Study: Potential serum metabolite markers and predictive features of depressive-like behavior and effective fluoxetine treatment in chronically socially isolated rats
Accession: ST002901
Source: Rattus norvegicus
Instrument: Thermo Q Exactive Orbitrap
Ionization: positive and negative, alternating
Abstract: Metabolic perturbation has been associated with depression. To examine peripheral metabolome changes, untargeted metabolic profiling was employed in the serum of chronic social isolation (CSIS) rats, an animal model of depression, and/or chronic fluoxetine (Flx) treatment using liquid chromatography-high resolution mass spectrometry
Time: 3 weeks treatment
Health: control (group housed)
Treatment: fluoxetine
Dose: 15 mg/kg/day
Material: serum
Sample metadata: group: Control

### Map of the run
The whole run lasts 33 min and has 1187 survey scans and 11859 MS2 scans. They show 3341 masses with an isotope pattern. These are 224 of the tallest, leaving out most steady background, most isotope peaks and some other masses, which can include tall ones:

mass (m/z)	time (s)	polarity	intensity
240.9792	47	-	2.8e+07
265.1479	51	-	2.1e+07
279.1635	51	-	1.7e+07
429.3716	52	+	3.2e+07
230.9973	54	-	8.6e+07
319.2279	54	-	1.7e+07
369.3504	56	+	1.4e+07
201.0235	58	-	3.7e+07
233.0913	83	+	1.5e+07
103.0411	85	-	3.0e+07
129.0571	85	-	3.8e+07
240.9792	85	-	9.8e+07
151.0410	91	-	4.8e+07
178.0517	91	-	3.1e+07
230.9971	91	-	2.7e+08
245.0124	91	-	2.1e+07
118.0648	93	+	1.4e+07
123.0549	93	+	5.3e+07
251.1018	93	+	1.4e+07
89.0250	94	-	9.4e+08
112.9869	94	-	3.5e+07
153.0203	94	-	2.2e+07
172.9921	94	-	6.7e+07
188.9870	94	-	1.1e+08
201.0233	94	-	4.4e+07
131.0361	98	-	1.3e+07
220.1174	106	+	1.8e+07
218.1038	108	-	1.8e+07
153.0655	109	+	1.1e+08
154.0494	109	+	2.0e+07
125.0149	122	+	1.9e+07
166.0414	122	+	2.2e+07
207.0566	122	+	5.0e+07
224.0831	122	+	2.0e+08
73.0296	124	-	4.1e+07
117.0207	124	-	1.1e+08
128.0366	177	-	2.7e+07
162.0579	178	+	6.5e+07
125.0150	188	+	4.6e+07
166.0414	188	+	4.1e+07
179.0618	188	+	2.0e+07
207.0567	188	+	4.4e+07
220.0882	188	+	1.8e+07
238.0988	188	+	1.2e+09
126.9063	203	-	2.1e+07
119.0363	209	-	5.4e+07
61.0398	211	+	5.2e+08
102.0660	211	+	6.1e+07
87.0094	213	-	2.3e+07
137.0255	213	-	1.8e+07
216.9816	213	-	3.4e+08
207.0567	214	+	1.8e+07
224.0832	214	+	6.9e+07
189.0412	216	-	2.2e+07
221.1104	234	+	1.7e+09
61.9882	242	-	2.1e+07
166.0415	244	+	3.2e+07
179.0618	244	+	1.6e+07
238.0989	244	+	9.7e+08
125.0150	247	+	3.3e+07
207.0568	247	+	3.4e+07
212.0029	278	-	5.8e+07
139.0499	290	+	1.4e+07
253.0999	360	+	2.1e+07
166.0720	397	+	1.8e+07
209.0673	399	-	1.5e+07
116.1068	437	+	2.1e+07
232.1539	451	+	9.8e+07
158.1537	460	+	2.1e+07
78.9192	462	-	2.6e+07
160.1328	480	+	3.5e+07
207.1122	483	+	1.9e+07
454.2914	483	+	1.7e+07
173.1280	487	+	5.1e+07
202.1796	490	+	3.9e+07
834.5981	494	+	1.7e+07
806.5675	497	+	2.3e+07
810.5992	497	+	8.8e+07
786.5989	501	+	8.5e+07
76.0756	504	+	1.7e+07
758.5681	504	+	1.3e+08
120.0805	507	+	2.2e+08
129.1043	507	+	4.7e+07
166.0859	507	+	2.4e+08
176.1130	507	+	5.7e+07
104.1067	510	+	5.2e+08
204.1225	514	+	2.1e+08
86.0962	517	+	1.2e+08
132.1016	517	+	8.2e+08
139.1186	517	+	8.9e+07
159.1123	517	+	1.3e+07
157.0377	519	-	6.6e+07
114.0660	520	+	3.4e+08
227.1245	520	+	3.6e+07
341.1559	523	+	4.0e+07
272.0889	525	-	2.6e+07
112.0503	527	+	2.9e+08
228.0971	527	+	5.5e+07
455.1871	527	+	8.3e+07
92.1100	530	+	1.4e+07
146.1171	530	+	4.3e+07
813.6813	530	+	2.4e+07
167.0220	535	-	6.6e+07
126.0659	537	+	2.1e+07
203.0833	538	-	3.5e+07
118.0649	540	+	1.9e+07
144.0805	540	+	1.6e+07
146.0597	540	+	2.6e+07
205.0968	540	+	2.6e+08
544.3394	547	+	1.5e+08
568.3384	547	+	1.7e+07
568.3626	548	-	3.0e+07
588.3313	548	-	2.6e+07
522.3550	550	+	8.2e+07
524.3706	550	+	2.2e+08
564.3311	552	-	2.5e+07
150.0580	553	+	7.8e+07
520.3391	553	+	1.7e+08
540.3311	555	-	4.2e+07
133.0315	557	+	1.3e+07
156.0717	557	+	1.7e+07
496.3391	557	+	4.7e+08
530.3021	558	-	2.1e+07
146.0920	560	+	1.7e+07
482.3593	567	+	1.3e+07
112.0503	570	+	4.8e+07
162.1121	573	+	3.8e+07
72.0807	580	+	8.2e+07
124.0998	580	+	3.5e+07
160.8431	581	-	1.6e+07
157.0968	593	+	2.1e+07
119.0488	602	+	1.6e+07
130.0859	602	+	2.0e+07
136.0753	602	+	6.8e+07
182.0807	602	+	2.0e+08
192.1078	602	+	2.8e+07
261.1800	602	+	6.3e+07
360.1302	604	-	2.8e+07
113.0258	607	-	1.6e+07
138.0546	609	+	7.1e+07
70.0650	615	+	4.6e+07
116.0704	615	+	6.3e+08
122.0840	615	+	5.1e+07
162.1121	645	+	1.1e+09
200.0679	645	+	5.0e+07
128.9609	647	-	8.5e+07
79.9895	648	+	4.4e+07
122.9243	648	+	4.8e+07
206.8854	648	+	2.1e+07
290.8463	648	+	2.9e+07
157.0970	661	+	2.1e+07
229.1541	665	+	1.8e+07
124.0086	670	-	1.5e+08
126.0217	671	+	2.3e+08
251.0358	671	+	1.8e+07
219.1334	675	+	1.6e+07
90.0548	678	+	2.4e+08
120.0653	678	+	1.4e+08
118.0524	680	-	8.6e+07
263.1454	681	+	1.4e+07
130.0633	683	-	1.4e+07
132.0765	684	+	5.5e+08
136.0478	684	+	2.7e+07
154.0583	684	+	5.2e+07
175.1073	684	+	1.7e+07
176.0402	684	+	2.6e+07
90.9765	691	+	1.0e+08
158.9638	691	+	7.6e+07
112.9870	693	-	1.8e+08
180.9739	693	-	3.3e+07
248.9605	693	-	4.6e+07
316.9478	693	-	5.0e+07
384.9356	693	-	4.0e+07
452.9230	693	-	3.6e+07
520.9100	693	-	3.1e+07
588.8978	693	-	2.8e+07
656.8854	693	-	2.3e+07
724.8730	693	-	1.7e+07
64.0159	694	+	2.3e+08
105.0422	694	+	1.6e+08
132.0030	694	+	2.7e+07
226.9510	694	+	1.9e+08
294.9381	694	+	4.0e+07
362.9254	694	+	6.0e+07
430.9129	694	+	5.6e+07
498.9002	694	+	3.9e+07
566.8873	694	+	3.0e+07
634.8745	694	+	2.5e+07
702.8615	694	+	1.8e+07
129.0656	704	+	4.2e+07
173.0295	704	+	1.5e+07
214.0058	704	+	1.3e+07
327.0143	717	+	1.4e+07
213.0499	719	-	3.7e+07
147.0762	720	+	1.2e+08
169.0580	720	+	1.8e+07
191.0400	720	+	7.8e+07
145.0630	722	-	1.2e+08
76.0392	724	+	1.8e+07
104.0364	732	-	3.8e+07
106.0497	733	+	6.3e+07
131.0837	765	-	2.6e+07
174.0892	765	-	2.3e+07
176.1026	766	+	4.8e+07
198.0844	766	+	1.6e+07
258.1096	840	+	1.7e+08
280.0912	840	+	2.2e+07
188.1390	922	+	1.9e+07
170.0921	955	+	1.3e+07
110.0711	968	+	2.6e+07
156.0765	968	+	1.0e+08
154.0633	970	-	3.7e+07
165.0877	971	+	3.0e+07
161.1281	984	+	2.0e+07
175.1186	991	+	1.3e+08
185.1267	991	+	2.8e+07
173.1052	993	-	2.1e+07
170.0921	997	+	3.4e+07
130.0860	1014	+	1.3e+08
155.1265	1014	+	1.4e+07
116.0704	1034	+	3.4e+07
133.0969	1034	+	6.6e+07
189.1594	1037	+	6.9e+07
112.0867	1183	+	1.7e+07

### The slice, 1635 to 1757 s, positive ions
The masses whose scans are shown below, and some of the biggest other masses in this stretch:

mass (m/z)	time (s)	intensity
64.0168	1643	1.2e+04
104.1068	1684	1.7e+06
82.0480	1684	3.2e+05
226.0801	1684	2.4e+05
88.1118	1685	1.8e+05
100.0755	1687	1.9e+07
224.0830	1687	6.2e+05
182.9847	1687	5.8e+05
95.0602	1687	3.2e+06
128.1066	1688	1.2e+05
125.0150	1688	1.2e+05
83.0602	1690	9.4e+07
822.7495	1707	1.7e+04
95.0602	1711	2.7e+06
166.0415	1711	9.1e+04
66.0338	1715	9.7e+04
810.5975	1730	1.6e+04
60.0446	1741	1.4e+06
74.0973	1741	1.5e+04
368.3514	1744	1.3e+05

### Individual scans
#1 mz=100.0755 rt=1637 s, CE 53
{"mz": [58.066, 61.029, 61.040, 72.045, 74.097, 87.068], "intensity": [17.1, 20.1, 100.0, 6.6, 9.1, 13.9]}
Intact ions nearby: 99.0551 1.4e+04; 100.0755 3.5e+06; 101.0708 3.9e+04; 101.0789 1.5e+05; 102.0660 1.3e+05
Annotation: Composition C5H10NO+; not identified further. Some main peaks are unassigned, so the spectrum may be mixed.

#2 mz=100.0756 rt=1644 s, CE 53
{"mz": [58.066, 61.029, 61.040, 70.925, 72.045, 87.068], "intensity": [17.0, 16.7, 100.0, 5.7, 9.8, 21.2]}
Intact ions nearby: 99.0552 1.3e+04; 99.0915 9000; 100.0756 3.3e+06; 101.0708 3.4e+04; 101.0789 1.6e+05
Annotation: Composition C5H10NO+; not identified further. Some main peaks are unassigned, so the spectrum may be mixed.

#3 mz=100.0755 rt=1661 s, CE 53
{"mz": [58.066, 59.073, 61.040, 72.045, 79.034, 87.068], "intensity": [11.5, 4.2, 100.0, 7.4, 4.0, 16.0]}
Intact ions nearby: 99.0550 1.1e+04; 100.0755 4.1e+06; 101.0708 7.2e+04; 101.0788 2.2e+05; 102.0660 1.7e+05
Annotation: Composition C5H10NO+; not identified further. Some main peaks are unassigned, so the spectrum may be mixed.

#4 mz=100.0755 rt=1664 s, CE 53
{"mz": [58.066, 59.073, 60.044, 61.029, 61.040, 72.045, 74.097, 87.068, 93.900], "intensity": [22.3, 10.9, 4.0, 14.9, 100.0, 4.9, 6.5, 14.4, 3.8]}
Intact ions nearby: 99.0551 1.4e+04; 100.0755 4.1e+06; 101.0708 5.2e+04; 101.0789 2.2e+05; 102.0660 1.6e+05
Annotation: Composition C5H10NO+; not identified further. Some main peaks are unassigned, so the spectrum may be mixed.

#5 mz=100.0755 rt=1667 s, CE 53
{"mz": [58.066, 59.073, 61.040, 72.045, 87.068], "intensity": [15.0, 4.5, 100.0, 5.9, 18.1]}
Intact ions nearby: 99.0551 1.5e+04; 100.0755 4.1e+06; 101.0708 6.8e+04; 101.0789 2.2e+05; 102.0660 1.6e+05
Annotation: Ion C5H10NO+, likely [M+H]+ of C5H9NO; structure open. Some main peaks are unassigned, so the spectrum may be mixed.

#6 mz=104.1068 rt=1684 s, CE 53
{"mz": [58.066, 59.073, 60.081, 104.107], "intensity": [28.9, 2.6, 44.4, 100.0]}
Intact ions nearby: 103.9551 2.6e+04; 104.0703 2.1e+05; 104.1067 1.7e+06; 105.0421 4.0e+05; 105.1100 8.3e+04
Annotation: Tentatively Choline, C[N+](C)(C)CCO or a related isomer (C5H14NO, [M]+). Class: Organonitrogen compounds.
Assigned peaks:
- 58.066: C3H8N+ (C2H6O lost)
- 60.081: C3H10N+ (C2H4O lost)
- 104.107: precursor
Possible structures for C5H14NO [M]+ (probability):
- Choline, C[N+](C)(C)CCO: 0.46
- not listed: 0.54

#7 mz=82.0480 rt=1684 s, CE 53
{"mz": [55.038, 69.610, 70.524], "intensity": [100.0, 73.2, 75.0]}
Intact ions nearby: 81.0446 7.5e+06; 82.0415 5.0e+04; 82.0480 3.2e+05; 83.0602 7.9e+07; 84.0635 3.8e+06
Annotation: Composition C4H5N2+; not identified further. The selected precursor is its M+1 isotope peak.

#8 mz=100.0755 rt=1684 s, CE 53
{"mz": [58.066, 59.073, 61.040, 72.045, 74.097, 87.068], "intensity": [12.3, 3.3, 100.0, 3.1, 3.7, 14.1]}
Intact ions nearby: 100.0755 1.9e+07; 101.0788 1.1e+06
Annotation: Composition C5H10NO+; not identified further. Some main peaks are unassigned, so the spectrum may be mixed.

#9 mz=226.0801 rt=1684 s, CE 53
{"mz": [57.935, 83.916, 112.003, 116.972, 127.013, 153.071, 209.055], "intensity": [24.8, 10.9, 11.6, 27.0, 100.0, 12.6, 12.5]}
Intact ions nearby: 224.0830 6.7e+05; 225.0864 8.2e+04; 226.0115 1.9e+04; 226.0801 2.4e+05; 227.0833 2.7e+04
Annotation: Composition C12H15ClNO+; not identified further. The selected precursor is its M+2 isotope peak.

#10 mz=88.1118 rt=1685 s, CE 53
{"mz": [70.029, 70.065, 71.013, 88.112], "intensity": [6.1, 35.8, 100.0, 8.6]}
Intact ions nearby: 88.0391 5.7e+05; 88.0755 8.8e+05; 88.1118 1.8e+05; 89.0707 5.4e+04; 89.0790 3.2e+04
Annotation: Ion formula probably C5H14N+. Some main peaks are unassigned, so the spectrum may be mixed. The spectrum may be mixed.

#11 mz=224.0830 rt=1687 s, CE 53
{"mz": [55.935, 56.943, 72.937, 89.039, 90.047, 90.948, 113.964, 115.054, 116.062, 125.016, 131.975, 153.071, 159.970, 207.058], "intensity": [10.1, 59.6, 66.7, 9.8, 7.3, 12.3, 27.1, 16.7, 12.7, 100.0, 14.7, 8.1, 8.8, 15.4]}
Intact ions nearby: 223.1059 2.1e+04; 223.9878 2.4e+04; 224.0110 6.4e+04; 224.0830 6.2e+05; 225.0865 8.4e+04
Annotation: Composition C12H15ClNO+; not identified further. Some main peaks are unassigned, so the spectrum may be mixed.

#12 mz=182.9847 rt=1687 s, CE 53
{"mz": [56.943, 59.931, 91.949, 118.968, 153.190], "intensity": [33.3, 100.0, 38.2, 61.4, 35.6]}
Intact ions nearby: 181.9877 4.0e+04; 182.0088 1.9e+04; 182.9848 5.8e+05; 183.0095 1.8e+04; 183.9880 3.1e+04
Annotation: Likely inorganic or metal-containing ion.

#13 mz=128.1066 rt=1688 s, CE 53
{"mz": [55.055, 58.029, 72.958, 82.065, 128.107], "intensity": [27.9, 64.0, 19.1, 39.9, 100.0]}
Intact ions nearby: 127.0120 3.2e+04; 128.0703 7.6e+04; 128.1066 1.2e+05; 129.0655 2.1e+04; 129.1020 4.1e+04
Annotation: Ion C7H14NO+, likely [M+H]+ of C7H13NO; structure open.
Assigned peaks:
- 55.055: C4H7+ (C3H7NO lost)
- 58.029: C2H4NO+ (C5H10 lost)
- 82.065: C5H8N+ (C2H6O lost)
- 128.107: precursor

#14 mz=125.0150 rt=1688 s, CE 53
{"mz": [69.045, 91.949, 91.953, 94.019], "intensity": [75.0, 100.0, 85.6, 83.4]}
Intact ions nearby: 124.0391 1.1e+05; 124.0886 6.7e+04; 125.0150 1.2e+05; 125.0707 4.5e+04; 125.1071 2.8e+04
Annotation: Composition C7H6Cl+; not identified further. Possibly formed in the source. Some main peaks are unassigned, so the spectrum may be mixed.

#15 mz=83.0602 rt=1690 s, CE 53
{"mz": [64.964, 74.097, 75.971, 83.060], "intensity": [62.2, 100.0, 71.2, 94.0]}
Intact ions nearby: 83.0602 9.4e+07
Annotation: Ion formula probably C4H7N2+. Some main peaks are unassigned, so the spectrum may be mixed.

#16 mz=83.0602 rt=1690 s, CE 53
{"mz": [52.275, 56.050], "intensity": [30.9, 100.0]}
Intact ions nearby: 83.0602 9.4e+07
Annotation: Ion C4H7N2+, likely [M+H]+ of C4H6N2; structure open. This scan alone may not settle the call.
Assigned peaks:
- 56.050: C3H6N+ (HCN lost)
Possible structures for C4H6N2 [M+H]+ (probability):
- Fomepizole, Cc1cn[nH]c1: 0.34
- 4-methylimidazole, Cc1cnc[nH]1: 0.06
- not listed: 0.60

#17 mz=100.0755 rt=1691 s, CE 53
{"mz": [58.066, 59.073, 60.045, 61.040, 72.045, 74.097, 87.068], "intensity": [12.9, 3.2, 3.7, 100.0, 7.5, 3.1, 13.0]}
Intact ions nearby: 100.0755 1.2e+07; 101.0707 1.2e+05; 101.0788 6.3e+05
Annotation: Ion C5H10NO+, likely [M+H]+ of C5H9NO; structure open. Some main peaks are unassigned, so the spectrum may be mixed.

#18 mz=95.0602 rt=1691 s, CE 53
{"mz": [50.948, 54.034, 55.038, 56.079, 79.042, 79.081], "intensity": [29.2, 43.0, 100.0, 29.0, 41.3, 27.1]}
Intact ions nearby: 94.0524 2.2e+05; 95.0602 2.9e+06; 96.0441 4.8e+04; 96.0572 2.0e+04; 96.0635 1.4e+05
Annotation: Ion formula probably C5H7N2+. This scan alone may not settle the call. Some main peaks are unassigned, so the spectrum may be mixed.

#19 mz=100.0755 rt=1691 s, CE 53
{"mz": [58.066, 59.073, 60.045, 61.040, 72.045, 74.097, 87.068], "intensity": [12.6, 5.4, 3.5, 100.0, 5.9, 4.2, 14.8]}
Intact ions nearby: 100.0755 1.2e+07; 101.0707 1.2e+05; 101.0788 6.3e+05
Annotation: Composition C5H10NO+; not identified further. Some main peaks are unassigned, so the spectrum may be mixed.

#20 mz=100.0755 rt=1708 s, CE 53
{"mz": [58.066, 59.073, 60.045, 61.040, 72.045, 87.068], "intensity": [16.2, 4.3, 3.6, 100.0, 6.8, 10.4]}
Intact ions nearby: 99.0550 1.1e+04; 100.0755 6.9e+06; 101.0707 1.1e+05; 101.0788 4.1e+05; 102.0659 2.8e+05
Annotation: Composition C5H10NO+; not identified further. Some main peaks are unassigned, so the spectrum may be mixed.

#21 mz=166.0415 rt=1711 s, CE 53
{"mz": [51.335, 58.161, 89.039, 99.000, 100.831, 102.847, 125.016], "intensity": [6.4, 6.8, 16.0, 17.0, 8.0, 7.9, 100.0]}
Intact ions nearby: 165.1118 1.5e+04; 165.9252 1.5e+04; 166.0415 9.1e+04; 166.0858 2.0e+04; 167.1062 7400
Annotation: Composition C9H9ClN+; not identified further. Class: Benzene and substituted derivatives.
Assigned peaks:
- 89.039: C7H5+ (C2H4ClN lost)
- 99.000: C5H4Cl+ (C4H5N lost)
- 125.016: C7H6Cl+ (C2H3N lost)

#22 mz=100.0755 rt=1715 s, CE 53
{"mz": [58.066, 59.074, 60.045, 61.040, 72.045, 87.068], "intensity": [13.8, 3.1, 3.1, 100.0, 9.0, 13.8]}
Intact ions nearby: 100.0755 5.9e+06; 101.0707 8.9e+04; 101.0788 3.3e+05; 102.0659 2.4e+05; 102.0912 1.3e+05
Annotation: Composition C5H10NO+; not identified further. Some main peaks are unassigned, so the spectrum may be mixed.

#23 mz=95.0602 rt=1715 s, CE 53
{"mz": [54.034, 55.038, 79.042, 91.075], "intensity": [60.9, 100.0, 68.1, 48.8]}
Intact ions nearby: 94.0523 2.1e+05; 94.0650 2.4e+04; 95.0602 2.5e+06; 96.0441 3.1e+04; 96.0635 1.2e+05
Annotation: Ion formula probably C5H7N2+. Some main peaks are unassigned, so the spectrum may be mixed.

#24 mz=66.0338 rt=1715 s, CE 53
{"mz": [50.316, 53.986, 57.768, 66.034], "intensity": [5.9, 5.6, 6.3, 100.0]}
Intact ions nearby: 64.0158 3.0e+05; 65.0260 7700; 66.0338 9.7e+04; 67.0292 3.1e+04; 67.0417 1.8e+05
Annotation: Ion formula probably C4H4N+. Another ion of the same compound would help confirm this.

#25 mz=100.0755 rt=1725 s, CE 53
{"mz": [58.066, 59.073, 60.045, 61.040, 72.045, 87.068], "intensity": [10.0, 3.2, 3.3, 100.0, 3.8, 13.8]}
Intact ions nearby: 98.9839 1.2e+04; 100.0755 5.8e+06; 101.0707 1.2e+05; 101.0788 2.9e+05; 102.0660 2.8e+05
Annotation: Composition C5H10NO+; not identified further. Some main peaks are unassigned, so the spectrum may be mixed.

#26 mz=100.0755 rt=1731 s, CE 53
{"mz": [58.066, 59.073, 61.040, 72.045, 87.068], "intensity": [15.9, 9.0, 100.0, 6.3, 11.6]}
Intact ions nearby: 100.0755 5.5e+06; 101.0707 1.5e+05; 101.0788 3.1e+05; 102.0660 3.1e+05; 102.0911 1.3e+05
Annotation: Composition C5H10NO+; not identified further. Some main peaks are unassigned, so the spectrum may be mixed.

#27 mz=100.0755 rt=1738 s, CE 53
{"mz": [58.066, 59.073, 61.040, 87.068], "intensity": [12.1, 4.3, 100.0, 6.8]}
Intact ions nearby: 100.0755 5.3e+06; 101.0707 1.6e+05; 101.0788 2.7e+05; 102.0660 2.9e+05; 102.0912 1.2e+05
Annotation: Composition C5H10NO+; not identified further. Some main peaks are unassigned, so the spectrum may be mixed.

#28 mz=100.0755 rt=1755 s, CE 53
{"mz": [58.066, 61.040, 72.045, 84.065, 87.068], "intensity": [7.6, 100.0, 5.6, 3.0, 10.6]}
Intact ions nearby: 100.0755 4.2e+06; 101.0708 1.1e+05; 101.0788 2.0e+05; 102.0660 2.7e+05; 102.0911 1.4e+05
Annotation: Composition C5H10NO+; not identified further. Some main peaks are unassigned, so the spectrum may be mixed.

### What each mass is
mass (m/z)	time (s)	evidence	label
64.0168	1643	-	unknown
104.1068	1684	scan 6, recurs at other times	tentatively Choline or an isomer, C5H14NO [M]+ (perhaps background, or a peak's tail)
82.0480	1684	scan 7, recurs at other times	perhaps an isotope peak of C4H5N2+ (perhaps background, or a peak's tail)
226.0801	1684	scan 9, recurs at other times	perhaps an isotope peak of C12H15ClNO+ (perhaps background, or a peak's tail)
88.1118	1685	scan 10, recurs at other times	tentatively C5H14N+ (the spectrum may be mixed) (perhaps background, or a peak's tail)
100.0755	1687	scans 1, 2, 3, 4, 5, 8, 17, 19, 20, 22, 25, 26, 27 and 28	probably C5H9NO [M+H]+ (the spectrum may be mixed)
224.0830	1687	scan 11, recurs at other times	probably C12H15ClNO+ (the spectrum may be mixed) (perhaps background, or a peak's tail)
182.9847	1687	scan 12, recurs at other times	probably an inorganic or metal-containing ion (perhaps background, or a peak's tail)
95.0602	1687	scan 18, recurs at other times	tentatively C5H7N2+ (the spectrum may be mixed) (perhaps background, or a peak's tail)
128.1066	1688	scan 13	probably C7H13NO [M+H]+
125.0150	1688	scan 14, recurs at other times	probably C7H6Cl+ (the spectrum may be mixed) (perhaps background, or a peak's tail)
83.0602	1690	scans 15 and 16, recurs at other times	probably C4H6N2 [M+H]+ (perhaps background, or a peak's tail)
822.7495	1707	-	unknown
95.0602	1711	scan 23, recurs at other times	tentatively C5H7N2+ (the spectrum may be mixed) (perhaps background, or a peak's tail)
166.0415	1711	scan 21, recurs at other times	C9H9ClN+ (perhaps background, or a peak's tail)
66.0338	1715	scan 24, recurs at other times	tentatively C4H4N+ (perhaps background, or a peak's tail)
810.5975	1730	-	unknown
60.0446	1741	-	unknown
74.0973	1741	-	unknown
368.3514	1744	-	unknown